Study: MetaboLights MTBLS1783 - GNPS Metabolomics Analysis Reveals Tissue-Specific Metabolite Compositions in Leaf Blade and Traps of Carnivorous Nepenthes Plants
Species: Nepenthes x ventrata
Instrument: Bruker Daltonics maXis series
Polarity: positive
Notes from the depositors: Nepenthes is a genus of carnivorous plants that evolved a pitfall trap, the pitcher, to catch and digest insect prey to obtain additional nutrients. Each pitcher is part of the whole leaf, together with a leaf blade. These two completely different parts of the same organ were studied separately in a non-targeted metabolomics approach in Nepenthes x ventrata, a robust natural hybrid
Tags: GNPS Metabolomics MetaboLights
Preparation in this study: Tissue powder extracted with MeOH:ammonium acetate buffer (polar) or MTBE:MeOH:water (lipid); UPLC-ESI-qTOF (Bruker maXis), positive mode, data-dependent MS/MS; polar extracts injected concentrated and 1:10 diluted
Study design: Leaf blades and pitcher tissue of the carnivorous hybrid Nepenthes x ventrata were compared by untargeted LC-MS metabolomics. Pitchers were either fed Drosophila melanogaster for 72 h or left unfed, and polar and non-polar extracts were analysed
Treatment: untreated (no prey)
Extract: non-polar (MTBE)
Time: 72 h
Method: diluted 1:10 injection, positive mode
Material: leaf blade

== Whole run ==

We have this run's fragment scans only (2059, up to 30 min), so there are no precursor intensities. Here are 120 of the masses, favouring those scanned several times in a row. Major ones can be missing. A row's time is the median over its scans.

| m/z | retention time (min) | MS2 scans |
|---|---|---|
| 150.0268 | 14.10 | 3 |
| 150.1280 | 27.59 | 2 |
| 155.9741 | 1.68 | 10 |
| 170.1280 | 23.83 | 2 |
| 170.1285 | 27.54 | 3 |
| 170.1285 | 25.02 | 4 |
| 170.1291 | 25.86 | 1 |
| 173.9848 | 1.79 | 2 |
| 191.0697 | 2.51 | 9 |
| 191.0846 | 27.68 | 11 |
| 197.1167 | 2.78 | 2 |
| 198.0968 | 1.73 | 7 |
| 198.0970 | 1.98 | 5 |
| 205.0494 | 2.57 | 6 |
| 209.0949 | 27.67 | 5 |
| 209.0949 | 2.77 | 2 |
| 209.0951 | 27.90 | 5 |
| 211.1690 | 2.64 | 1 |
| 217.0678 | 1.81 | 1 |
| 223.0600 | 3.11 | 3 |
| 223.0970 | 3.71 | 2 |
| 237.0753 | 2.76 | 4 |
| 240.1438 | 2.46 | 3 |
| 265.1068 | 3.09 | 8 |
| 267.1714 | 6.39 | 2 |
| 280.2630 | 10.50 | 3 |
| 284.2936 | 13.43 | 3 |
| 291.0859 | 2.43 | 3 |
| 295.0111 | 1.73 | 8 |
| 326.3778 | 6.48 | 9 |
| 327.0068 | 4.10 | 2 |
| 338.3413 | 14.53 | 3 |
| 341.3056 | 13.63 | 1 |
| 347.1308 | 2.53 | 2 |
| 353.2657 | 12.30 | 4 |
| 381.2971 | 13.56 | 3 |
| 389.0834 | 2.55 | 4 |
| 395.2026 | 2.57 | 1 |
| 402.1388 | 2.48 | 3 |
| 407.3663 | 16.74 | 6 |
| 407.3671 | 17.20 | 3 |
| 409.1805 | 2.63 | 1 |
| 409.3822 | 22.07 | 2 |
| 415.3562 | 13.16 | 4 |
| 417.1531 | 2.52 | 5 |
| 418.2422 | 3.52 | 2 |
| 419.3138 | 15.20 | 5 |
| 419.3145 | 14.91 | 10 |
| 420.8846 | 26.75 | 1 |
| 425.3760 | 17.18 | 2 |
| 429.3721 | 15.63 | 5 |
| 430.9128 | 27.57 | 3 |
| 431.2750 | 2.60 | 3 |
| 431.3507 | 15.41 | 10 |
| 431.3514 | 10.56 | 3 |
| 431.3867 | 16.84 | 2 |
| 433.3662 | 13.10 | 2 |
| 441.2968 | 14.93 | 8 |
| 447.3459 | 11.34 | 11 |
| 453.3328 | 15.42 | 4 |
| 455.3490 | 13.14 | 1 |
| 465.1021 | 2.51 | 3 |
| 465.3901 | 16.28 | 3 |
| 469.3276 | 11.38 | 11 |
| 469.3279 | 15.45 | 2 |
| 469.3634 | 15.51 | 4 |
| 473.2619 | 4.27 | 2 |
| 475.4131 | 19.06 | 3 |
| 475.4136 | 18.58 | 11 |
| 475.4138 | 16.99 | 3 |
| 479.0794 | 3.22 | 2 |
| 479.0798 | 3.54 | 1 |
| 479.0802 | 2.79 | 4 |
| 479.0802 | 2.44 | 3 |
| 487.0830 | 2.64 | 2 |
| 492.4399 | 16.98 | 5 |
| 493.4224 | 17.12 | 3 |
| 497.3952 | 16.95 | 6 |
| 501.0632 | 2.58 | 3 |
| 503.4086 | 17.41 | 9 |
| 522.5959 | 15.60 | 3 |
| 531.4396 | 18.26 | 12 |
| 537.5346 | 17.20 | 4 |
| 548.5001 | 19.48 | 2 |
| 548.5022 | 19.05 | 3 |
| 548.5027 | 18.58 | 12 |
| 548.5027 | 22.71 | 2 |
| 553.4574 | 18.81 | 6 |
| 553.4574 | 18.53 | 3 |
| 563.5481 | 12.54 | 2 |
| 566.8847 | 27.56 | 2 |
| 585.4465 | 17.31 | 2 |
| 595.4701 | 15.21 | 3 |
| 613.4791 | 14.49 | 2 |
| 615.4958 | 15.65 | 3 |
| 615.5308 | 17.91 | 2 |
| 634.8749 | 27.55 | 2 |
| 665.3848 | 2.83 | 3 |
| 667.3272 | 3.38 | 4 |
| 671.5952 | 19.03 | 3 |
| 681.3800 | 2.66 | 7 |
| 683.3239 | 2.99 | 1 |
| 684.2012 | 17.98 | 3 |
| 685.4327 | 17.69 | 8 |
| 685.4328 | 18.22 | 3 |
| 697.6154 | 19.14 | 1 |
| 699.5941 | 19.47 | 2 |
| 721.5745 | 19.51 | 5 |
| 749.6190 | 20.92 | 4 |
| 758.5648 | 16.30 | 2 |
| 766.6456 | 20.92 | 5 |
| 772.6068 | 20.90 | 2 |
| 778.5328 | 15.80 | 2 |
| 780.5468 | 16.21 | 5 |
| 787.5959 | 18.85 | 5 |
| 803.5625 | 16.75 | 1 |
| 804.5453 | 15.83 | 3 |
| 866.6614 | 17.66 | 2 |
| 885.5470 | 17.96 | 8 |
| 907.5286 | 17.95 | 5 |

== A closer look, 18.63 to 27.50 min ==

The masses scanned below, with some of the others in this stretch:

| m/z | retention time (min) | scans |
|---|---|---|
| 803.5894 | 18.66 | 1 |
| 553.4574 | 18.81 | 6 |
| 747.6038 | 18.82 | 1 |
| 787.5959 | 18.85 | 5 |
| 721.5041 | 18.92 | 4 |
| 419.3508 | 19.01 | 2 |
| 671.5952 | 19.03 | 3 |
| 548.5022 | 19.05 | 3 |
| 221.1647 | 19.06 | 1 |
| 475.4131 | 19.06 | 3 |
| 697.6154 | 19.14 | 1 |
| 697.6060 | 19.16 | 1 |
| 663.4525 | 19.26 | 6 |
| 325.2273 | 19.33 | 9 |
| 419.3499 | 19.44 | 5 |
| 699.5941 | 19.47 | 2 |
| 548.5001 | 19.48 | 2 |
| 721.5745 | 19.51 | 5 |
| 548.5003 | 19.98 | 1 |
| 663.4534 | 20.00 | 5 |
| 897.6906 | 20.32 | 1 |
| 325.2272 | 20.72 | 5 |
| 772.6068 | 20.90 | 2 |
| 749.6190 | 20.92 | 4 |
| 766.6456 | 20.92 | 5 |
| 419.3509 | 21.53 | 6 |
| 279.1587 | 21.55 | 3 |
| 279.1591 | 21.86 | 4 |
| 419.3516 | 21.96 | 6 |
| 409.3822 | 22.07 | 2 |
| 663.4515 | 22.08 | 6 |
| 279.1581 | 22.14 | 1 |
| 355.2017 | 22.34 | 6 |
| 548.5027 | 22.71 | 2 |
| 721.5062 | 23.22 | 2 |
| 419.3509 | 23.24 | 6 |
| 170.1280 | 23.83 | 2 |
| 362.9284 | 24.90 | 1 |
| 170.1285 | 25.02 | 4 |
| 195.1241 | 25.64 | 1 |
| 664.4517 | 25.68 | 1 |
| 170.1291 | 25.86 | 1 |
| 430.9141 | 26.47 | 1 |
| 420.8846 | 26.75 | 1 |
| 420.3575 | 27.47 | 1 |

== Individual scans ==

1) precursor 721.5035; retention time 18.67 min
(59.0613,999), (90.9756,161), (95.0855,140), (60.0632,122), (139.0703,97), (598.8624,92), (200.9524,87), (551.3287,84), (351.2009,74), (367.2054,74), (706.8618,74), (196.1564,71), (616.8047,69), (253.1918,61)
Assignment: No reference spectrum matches. Formula: undetermined. Small ions: 95.0855 C7H11+, 59.0613 C2H7N2+.

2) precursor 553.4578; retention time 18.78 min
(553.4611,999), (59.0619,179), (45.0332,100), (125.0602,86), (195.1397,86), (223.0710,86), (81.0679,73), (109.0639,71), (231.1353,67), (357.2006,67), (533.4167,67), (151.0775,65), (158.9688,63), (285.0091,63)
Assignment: Composition C35H62NaO3+; not identified further. This ion alone may not settle the call.

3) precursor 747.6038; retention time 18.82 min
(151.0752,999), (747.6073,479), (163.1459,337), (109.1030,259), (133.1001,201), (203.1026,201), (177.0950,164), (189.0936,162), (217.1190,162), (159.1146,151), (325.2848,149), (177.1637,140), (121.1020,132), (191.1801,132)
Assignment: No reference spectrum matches. Formula: undetermined. Small ions: 121.1020 C9H13+.

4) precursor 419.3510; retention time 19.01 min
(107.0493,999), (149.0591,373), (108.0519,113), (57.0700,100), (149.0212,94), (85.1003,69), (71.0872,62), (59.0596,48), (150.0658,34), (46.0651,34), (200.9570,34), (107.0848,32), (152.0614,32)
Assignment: C27H47O3+; most likely C27H46O3 as [M+H]+. No structure assigned. Class: Fatty Acyls.
Peak formulas, by exact mass:
- m/z 57.0700 C4H9+
- m/z 85.1003 C6H13+
- m/z 107.0493 C7H7O+
- m/z 149.0591 C9H9O2+
Ranked candidates for C27H46O3 [M+H]+:
- 0.29 octadecyl 3-(4-hydroxyphenyl)propanoate, CCCCCCCCCCCCCCCCCCOC(=O)CCc1ccc(O)cc1
- 0.71 something else

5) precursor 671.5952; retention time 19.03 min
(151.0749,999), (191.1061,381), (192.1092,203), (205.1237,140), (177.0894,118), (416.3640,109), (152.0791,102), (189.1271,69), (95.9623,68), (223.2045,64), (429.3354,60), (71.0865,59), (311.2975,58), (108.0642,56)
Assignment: Best ion formula, uncertain: C44H79O4+.
Peak formulas, by exact mass:
- m/z 71.0865 C5H11+
- m/z 151.0749 C9H11O2+
- m/z 177.0894 C11H13O2+
- m/z 189.1271 C13H17O+
- m/z 191.1061 C12H15O2+
- m/z 223.2045 C15H27O+
- m/z 416.3640 C28H48O2+•
- m/z 429.3354 C28H45O3+

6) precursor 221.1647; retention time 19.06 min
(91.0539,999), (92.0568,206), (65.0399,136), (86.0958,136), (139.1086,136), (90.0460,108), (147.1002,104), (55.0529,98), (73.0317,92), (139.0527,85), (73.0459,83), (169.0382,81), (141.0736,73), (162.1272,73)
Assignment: C13H21N2O+; most likely C13H20N2O as [M+H]+. No structure assigned.
Peak formulas, by exact mass:
- m/z 55.0529 C4H7+
- m/z 86.0958 C5H12N+
- m/z 90.0460 C7H6+•
- m/z 91.0539 C7H7+
- m/z 162.1272 C11H16N+ (loss of C2H5NO)

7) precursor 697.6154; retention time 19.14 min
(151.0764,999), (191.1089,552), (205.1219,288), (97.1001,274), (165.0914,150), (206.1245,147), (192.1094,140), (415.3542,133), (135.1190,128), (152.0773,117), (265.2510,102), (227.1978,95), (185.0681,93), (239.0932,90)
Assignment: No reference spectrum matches. Formula: undetermined. Small ions: 97.1001 C7H13+.

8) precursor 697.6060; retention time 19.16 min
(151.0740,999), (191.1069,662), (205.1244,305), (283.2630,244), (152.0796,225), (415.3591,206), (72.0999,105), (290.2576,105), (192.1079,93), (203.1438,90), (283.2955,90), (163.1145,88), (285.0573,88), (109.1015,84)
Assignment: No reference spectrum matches. Formula: undetermined. Small ions: 109.1015 C8H13+.

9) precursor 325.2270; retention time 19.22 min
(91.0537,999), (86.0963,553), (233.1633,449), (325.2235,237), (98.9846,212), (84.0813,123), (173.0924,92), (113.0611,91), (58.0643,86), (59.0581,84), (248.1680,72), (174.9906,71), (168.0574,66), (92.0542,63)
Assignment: Likely Denatonium, CC[N+](CC)(CC(=O)Nc1c(C)cccc1C)Cc1ccccc1 (C21H29N2O, [M]+). Class: Carboxylic acids and derivatives.
Peak formulas, by exact mass:
- m/z 58.0643 C3H8N+
- m/z 84.0813 C5H10N+
- m/z 86.0963 C5H12N+
- m/z 91.0537 C7H7+ benzyl/tropylium
- m/z 233.1633 C14H21N2O+ (loss of C7H8)
- m/z 325.2235 C21H29N2O+ (precursor)
Ranked candidates for C21H29N2O [M]+:
- 0.86 Denatonium, CC[N+](CC)(CC(=O)Nc1c(C)cccc1C)Cc1ccccc1
- 0.14 something else

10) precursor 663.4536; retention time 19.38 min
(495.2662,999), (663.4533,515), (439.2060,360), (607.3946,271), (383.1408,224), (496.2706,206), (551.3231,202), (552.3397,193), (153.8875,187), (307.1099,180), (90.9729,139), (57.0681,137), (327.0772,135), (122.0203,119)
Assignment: Likely Tris(2,4-di-tert-butylphenyl)phosphate, CC(C)(C)c1ccc(OP(=O)(Oc2ccc(C(C)(C)C)cc2C(C)(C)C)Oc2ccc(C(C)(C)C)cc2C(C)(C)C)c(C(C)(C)C)c1 or a close isomer (C42H63O4P, [M+H]+).
Peak formulas, by exact mass:
- m/z 327.0772 C18H16O4P+
- m/z 383.1408 C22H24O4P+
- m/z 495.2662 C30H40O4P+
- m/z 551.3231 C34H48O4P+
- m/z 552.3397 C34H49O4P+•
- m/z 607.3946 C38H56O4P+ (loss of C4H8)
- m/z 663.4533 C42H64O4P+ (precursor)
Ranked candidates for C42H63O4P [M+H]+:
- 0.48 Tris(2,4-di-tert-butylphenyl)phosphate, CC(C)(C)c1ccc(OP(=O)(Oc2ccc(C(C)(C)C)cc2C(C)(C)C)Oc2ccc(C(C)(C)C)cc2C(C)(C)C)c(C(C)(C)C)c1
- 0.08 tris(2,3-ditert-butylphenyl) phosphate, CC(C)(C)c1cccc(OP(=O)(Oc2cccc(C(C)(C)C)c2C(C)(C)C)Oc2cccc(C(C)(C)C)c2C(C)(C)C)c1C(C)(C)C
- 0.07 tris(3,4-ditert-butylphenyl) phosphate, CC(C)(C)c1ccc(OP(=O)(Oc2ccc(C(C)(C)C)c(C(C)(C)C)c2)Oc2ccc(C(C)(C)C)c(C(C)(C)C)c2)cc1C(C)(C)C
- 0.07 tris(2,6-ditert-butylphenyl) phosphate, CC(C)(C)c1cccc(C(C)(C)C)c1OP(=O)(Oc1c(C(C)(C)C)cccc1C(C)(C)C)Oc1c(C(C)(C)C)cccc1C(C)(C)C
- 0.05 tris(2,5-ditert-butylphenyl) phosphate, CC(C)(C)c1ccc(C(C)(C)C)c(OP(=O)(Oc2cc(C(C)(C)C)ccc2C(C)(C)C)Oc2cc(C(C)(C)C)ccc2C(C)(C)C)c1
- 0.25 something else

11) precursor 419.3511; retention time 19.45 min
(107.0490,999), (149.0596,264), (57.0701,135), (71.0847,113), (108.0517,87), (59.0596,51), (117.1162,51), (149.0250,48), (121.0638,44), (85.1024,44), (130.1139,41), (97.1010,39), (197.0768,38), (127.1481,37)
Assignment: C27H47O3+; most likely C27H46O3 as [M+H]+. No structure assigned. Class: Fatty Acyls.
Peak formulas, by exact mass:
- m/z 57.0701 C4H9+
- m/z 71.0847 C5H11+
- m/z 107.0490 C7H7O+
- m/z 121.0638 C8H9O+
- m/z 149.0596 C9H9O2+
Ranked candidates for C27H46O3 [M+H]+:
- 0.29 octadecyl 3-(4-hydroxyphenyl)propanoate, CCCCCCCCCCCCCCCCCCOC(=O)CCc1ccc(O)cc1
- 0.71 something else

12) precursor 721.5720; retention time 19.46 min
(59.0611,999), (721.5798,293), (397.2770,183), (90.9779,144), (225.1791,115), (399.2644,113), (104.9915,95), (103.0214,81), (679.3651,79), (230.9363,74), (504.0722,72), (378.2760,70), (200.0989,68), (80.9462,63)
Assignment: Best ion formula, uncertain: C42H82NaO5S+. This ion alone may not settle the call. Some main peaks are unassigned, so the spectrum may be mixed.

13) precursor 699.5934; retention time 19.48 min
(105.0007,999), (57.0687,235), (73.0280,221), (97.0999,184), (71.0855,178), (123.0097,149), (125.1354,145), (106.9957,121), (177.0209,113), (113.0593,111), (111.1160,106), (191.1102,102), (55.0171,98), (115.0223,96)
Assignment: C42H83O5S+; most likely C42H82O5S as [M+H]+. No structure assigned. This scan alone may not settle the call.
Peak formulas, by exact mass:
- m/z 55.0171 C3H3O+
- m/z 57.0687 C4H9+
- m/z 71.0855 C5H11+
- m/z 73.0280 C3H5O2+
- m/z 97.0999 C7H13+
- m/z 105.0007 C3H5O2S+
- m/z 111.1160 C8H15+
- m/z 113.0593 C6H9O2+
- m/z 123.0097 C3H7O3S+
- m/z 177.0209 C6H9O4S+
- m/z 191.1102 C9H19O2S+

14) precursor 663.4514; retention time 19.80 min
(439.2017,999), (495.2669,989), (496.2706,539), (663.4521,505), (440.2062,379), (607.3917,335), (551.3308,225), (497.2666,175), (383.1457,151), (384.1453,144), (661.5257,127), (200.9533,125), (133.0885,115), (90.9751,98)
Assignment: C42H64O4P+; most likely C42H63O4P as [M+H]+. No structure assigned. Class: Organic phosphoric acids and derivatives.
Peak formulas, by exact mass:
- m/z 384.1453 C22H25O4P+•
- m/z 439.2017 C26H32O4P+
- m/z 495.2669 C30H40O4P+
- m/z 496.2706 C30H41O4P+•
- m/z 551.3308 C34H48O4P+
- m/z 607.3917 C38H56O4P+ (loss of C4H8)
- m/z 663.4521 C42H64O4P+ (precursor)
Ranked candidates for C42H63O4P [M+H]+:
- 0.42 Tris(2,4-di-tert-butylphenyl)phosphate, CC(C)(C)c1ccc(OP(=O)(Oc2ccc(C(C)(C)C)cc2C(C)(C)C)Oc2ccc(C(C)(C)C)cc2C(C)(C)C)c(C(C)(C)C)c1
- 0.12 tris(2,6-ditert-butylphenyl) phosphate, CC(C)(C)c1cccc(C(C)(C)C)c1OP(=O)(Oc1c(C(C)(C)C)cccc1C(C)(C)C)Oc1c(C(C)(C)C)cccc1C(C)(C)C
- 0.08 tris(2,5-ditert-butylphenyl) phosphate, CC(C)(C)c1ccc(C(C)(C)C)c(OP(=O)(Oc2cc(C(C)(C)C)ccc2C(C)(C)C)Oc2cc(C(C)(C)C)ccc2C(C)(C)C)c1
- 0.06 tris(2,3-ditert-butylphenyl) phosphate, CC(C)(C)c1cccc(OP(=O)(Oc2cccc(C(C)(C)C)c2C(C)(C)C)Oc2cccc(C(C)(C)C)c2C(C)(C)C)c1C(C)(C)C
- 0.32 something else

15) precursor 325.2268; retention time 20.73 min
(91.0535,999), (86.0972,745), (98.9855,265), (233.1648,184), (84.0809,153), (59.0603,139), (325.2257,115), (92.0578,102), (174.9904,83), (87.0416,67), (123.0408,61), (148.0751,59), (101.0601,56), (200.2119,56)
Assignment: Formula C21H29N2O, ion [M]+. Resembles Denatonium (C(=O)(C[N+](CC)(CC)Cc1ccccc1)Nc1c(C)cccc1C) but not peak for peak; possibly an isomer. Belongs to Carboxylic acids and derivatives.
Peak formulas, by exact mass:
- m/z 84.0809 C5H10N+
- m/z 86.0972 C5H12N+
- m/z 91.0535 C7H7+
- m/z 233.1648 C14H21N2O+ (loss of C7H8)
- m/z 325.2257 C21H29N2O+ (precursor)

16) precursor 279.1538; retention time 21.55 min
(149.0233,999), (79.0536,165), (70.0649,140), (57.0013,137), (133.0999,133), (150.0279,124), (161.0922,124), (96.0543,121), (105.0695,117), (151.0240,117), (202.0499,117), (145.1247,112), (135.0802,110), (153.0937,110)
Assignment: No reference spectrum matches. Formula: undetermined. Small ions: 105.0695 C8H9+, 79.0536 C6H7+, 70.0649 C4H8N+.

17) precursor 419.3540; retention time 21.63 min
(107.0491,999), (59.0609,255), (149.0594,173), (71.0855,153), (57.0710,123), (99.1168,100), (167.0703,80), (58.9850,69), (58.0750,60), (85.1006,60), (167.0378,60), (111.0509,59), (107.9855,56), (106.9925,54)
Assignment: C27H47O3+; most likely C27H46O3 as [M+H]+. No structure assigned.
Peak formulas, by exact mass:
- m/z 57.0710 C4H9+
- m/z 71.0855 C5H11+
- m/z 85.1006 C6H13+
- m/z 99.1168 C7H15+
- m/z 107.0491 C7H7O+
- m/z 149.0594 C9H9O2+
- m/z 167.0703 C9H11O3+
Ranked candidates for C27H46O3 [M+H]+:
- 0.34 octadecyl 3-(4-hydroxyphenyl)propanoate, CCCCCCCCCCCCCCCCCCOC(=O)CCc1ccc(O)cc1
- 0.04 3-(4-octadecoxyphenyl)propanoic acid, CCCCCCCCCCCCCCCCCCOc1ccc(CCC(=O)O)cc1
- 0.62 something else

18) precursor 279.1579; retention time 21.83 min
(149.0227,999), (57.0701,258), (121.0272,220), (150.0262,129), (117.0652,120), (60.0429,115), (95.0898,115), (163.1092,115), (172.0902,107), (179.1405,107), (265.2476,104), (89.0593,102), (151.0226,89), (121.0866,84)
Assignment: C16H23O4+; most likely C16H22O4 as [M+H]+. No structure assigned.
Peak formulas, by exact mass:
- m/z 57.0701 C4H9+
- m/z 121.0272 C7H5O2+
- m/z 121.0866 C5H13O3+
- m/z 149.0227 C8H5O3+
Ranked candidates for C16H22O4 [M+H]+:
- 0.26 Dibutyl phthalate, CCCCOC(=O)c1ccccc1C(=O)OCCCC
- 0.09 Butyl isobutyl phthalate, CCCCOC(=O)c1ccccc1C(=O)OCC(C)C
- 0.06 Diisobutyl phthalate, CC(C)COC(=O)c1ccccc1C(=O)OCC(C)C
- 0.03 2-Methyl butyl propyl phthalate, CCCOC(=O)c1ccccc1C(=O)OCC(C)CC
- 0.56 something else

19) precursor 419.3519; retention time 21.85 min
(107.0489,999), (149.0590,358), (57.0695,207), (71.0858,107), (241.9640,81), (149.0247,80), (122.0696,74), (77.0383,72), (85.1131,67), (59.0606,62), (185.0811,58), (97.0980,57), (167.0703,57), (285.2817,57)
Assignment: C27H47O3+; most likely C27H46O3 as [M+H]+. No structure assigned.
Peak formulas, by exact mass:
- m/z 57.0695 C4H9+
- m/z 71.0858 C5H11+
- m/z 77.0383 C6H5+
- m/z 107.0489 C7H7O+
- m/z 149.0590 C9H9O2+
- m/z 167.0703 C9H11O3+
Ranked candidates for C27H46O3 [M+H]+:
- 0.33 octadecyl 3-(4-hydroxyphenyl)propanoate, CCCCCCCCCCCCCCCCCCOC(=O)CCc1ccc(O)cc1
- 0.04 3-(4-octadecoxyphenyl)propanoic acid, CCCCCCCCCCCCCCCCCCOc1ccc(CCC(=O)O)cc1
- 0.63 something else

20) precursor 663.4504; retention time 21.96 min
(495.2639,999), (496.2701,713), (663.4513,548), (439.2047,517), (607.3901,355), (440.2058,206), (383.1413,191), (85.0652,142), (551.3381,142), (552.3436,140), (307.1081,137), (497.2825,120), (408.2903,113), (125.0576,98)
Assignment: Level 3: C42H63O4P | [M+H]+ | Tris(2,4-di-tert-butylphenyl)phosphate or isomer | CC(C)(C)c1ccc(OP(=O)(Oc2ccc(C(C)(C)C)cc2C(C)(C)C)Oc2ccc(C(C)(C)C)cc2C(C)(C)C)c(C(C)(C)C)c1. Belongs to Organic phosphoric acids and derivatives.
Peak formulas, by exact mass:
- m/z 383.1413 C22H24O4P+
- m/z 439.2047 C26H32O4P+
- m/z 495.2639 C30H40O4P+
- m/z 496.2701 C30H41O4P+•
- m/z 607.3901 C38H56O4P+ (loss of C4H8)
- m/z 663.4513 C42H64O4P+ (precursor)

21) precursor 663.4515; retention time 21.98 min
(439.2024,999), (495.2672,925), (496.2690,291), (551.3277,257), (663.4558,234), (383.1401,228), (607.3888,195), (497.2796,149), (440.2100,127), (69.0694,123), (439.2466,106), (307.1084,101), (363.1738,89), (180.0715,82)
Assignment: Tentative: Tris(2,4-di-tert-butylphenyl)phosphate (C42H63O4P, [M+H]+), CC(C)(C)c1ccc(OP(=O)(Oc2ccc(C(C)(C)C)cc2C(C)(C)C)Oc2ccc(C(C)(C)C)cc2C(C)(C)C)c(C(C)(C)C)c1, or a close isomer. Compound class: Organic acids and derivatives / Organic phosphoric acids and derivatives.
Peak formulas, by exact mass:
- m/z 383.1401 C22H24O4P+
- m/z 439.2024 C26H32O4P+
- m/z 440.2100 C26H33O4P+•
- m/z 495.2672 C30H40O4P+
- m/z 551.3277 C34H48O4P+
- m/z 607.3888 C38H56O4P+ (loss of C4H8)
- m/z 663.4558 C42H64O4P+ (precursor)

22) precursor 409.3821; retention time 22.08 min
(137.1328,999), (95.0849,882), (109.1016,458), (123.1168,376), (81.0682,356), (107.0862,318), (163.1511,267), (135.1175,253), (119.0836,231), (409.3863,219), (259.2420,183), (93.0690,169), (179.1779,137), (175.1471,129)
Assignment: Best ion formula, uncertain: C30H49+.
Peak formulas, by exact mass:
- m/z 93.0690 C7H9+
- m/z 95.0849 C7H11+
- m/z 107.0862 C8H11+
- m/z 109.1016 C8H13+
- m/z 123.1168 C9H15+
- m/z 135.1175 C10H15+
- m/z 137.1328 C10H17+
- m/z 175.1471 C13H19+
- m/z 179.1779 C13H23+
- m/z 259.2420 C19H31+
- m/z 409.3863 C30H49+ (precursor)

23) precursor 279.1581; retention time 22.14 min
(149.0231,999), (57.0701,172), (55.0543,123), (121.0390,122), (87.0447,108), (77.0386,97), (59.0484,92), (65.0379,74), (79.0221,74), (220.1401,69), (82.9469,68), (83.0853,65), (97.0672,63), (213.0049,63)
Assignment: C16H23O4+; most likely C16H22O4 as [M+H]+. No structure assigned.
Peak formulas, by exact mass:
- m/z 55.0543 C4H7+
- m/z 57.0701 C4H9+
- m/z 59.0484 C3H7O+
- m/z 65.0379 C5H5+
- m/z 77.0386 C6H5+
- m/z 83.0853 C6H11+
- m/z 87.0447 C4H7O2+
- m/z 149.0231 C8H5O3+
Ranked candidates for C16H22O4 [M+H]+:
- 0.25 Dibutyl phthalate, CCCCOC(=O)c1ccccc1C(=O)OCCCC
- 0.05 Diisobutyl phthalate, CC(C)COC(=O)c1ccccc1C(=O)OCC(C)C
- 0.04 Octyl hydrogen phthalate, CCCCCCCCOC(=O)c1ccccc1C(=O)O
- 0.66 something else

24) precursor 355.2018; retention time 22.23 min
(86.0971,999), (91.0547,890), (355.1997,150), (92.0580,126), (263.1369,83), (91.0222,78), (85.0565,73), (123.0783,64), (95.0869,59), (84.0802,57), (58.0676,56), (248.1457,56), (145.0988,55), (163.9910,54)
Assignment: Best ion formula, uncertain: C21H27N2O3+. This scan alone may not settle the call.
Peak formulas, by exact mass:
- m/z 84.0802 C5H10N+
- m/z 86.0971 C5H12N+
- m/z 91.0547 C7H7+
- m/z 263.1369 C14H19N2O3+ (loss of C7H8)
- m/z 355.1997 C21H27N2O3+ (precursor)

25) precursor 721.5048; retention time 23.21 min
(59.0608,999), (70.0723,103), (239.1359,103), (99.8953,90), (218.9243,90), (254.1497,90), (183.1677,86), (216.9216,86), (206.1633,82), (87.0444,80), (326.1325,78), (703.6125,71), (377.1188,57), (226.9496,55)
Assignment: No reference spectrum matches. Formula: undetermined. Small ions: 87.0444 C4H7O2+, 59.0608 C2H7N2+.

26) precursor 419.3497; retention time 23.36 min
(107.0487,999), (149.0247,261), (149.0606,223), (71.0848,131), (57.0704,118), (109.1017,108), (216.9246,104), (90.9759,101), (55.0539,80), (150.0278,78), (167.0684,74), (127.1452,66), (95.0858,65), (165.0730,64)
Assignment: C27H47O3+; most likely C27H46O3 as [M+H]+. No structure assigned.
Peak formulas, by exact mass:
- m/z 55.0539 C4H7+
- m/z 57.0704 C4H9+
- m/z 71.0848 C5H11+
- m/z 95.0858 C7H11+
- m/z 107.0487 C7H7O+
- m/z 109.1017 C8H13+
- m/z 149.0606 C9H9O2+
Ranked candidates for C27H46O3 [M+H]+:
- 0.34 octadecyl 3-(4-hydroxyphenyl)propanoate, CCCCCCCCCCCCCCCCCCOC(=O)CCc1ccc(O)cc1
- 0.04 3-(4-octadecoxyphenyl)propanoic acid, CCCCCCCCCCCCCCCCCCOc1ccc(CCC(=O)O)cc1
- 0.62 something else

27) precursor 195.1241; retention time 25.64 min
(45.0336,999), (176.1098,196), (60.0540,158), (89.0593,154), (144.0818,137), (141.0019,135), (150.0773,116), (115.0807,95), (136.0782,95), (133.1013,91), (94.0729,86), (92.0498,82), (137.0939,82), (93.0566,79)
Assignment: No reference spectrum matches. Formula: undetermined. Small ions: 133.1013 C10H13+, 92.0498 C6H6N+, 89.0593 C4H9O2+, 45.0336 C2H5O+. Commonly read as 89.0593 (polyethylene glycol unit), though other structures fit.

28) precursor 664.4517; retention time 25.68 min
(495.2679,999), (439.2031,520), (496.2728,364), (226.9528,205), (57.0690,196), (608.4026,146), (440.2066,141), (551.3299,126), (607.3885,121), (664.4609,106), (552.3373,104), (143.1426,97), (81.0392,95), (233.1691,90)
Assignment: Best ion formula, uncertain: C42H64O4P+. The selected precursor is its M+1 isotope peak.

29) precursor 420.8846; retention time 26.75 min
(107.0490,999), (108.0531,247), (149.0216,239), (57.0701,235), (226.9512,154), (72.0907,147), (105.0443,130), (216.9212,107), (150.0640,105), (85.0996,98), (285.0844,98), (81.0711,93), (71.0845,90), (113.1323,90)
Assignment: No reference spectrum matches. Formula: undetermined. Small ions: 113.1323 C8H17+, 105.0443 C6H5N2+, 71.0845 C5H11+, 57.0701 C4H9+.

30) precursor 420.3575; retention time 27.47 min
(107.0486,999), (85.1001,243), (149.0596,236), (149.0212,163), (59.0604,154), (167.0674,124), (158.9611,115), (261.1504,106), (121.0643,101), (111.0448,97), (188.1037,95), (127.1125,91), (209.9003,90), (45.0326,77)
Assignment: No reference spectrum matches. Formula candidates: C25H46N3O2+, score 0.28. Small ions: 127.1125 C8H15O+, 111.0448 C6H7O2+, 85.1001 C6H13+, 59.0604 C2H7N2+, 45.0326 C2H5O+.

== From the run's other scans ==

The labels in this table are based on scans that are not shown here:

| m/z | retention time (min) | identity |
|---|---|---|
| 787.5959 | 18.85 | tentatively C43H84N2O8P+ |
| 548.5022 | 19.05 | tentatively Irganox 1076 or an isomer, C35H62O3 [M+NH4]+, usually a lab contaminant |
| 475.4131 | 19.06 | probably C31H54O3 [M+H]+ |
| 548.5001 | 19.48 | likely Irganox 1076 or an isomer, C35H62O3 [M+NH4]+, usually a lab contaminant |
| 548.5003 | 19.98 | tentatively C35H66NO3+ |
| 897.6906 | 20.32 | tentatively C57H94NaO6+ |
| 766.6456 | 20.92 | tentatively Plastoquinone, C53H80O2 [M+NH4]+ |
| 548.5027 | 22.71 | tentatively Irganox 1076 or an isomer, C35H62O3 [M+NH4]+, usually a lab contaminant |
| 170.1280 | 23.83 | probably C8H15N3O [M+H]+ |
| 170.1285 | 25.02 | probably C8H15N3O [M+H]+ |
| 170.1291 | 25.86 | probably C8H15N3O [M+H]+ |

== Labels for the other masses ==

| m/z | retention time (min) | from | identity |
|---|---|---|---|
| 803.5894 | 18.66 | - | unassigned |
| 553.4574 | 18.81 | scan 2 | probably C35H62NaO3+ |
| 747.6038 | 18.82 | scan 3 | unassigned |
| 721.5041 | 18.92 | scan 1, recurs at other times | unassigned (perhaps background, or a peak's tail) |
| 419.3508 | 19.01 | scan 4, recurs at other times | probably C27H46O3 [M+H]+ (perhaps background, or a peak's tail) |
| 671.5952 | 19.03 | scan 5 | tentatively C44H79O4+ |
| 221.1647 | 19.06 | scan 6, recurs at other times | probably C13H20N2O [M+H]+ (perhaps background, or a peak's tail) |
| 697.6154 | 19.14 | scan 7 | unassigned |
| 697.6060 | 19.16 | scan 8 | unassigned |
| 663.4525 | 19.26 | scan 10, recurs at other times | likely Tris(2,4-di-tert-butylphenyl)phosphate or an isomer, C42H63O4P [M+H]+, usually a lab contaminant (perhaps background, or a peak's tail) |
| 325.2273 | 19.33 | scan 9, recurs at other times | likely Denatonium, C21H29N2O [M]+, usually a lab contaminant (perhaps background, or a peak's tail) |
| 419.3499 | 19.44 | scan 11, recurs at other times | probably C27H46O3 [M+H]+ (perhaps background, or a peak's tail) |
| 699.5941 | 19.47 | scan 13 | probably C42H82O5S [M+H]+ |
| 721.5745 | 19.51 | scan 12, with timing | probably [M+Na]+ of the molecule that gives 699.5941 (C42H82O5S) |
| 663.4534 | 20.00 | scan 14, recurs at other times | probably C42H63O4P [M+H]+ (perhaps background, or a peak's tail) |
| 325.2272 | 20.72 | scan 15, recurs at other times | tentatively Denatonium or an isomer, C21H29N2O [M]+, usually a lab contaminant (perhaps background, or a peak's tail) |
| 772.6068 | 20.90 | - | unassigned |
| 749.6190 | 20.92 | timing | probably [M+H]+ of the molecule that gives 766.6456 (tentatively Plastoquinone) |
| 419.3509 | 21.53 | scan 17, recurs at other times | probably C27H46O3 [M+H]+ (perhaps background, or a peak's tail) |
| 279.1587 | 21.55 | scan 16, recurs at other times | unassigned (perhaps background, or a peak's tail) |
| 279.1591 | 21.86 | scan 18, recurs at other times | probably C16H22O4 [M+H]+ (perhaps background, or a peak's tail) |
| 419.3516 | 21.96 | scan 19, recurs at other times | probably C27H46O3 [M+H]+ (perhaps background, or a peak's tail) |
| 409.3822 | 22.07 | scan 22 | tentatively C30H49+ |
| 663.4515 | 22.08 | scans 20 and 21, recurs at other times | tentatively Tris(2,4-di-tert-butylphenyl)phosphate or an isomer, C42H63O4P [M+H]+, usually a lab contaminant (perhaps background, or a peak's tail) |
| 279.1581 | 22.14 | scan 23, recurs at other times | probably C16H22O4 [M+H]+ (perhaps background, or a peak's tail) |
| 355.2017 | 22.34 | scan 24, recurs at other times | tentatively C21H27N2O3+ (perhaps background, or a peak's tail) |
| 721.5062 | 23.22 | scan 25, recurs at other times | unassigned (perhaps background, or a peak's tail) |
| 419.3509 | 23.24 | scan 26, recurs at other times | probably C27H46O3 [M+H]+ (perhaps background, or a peak's tail) |
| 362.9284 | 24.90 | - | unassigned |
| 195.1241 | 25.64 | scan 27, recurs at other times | unassigned (perhaps background, or a peak's tail) |
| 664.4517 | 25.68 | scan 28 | perhaps an isotope peak of C42H64O4P+ |
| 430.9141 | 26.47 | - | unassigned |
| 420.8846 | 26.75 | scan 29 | unassigned |
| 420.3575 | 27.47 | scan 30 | unassigned |

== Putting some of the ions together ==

- At 19.47 min, 2 masses probably come from one molecule, C42H82O5S: 699.5941 [M+H]+ and 721.5745 [M+Na]+.
- At 20.92 min, 2 masses probably come from one molecule, tentatively Plastoquinone (C53H80O2): 766.6456 [M+NH4]+ and 749.6190 [M+H]+.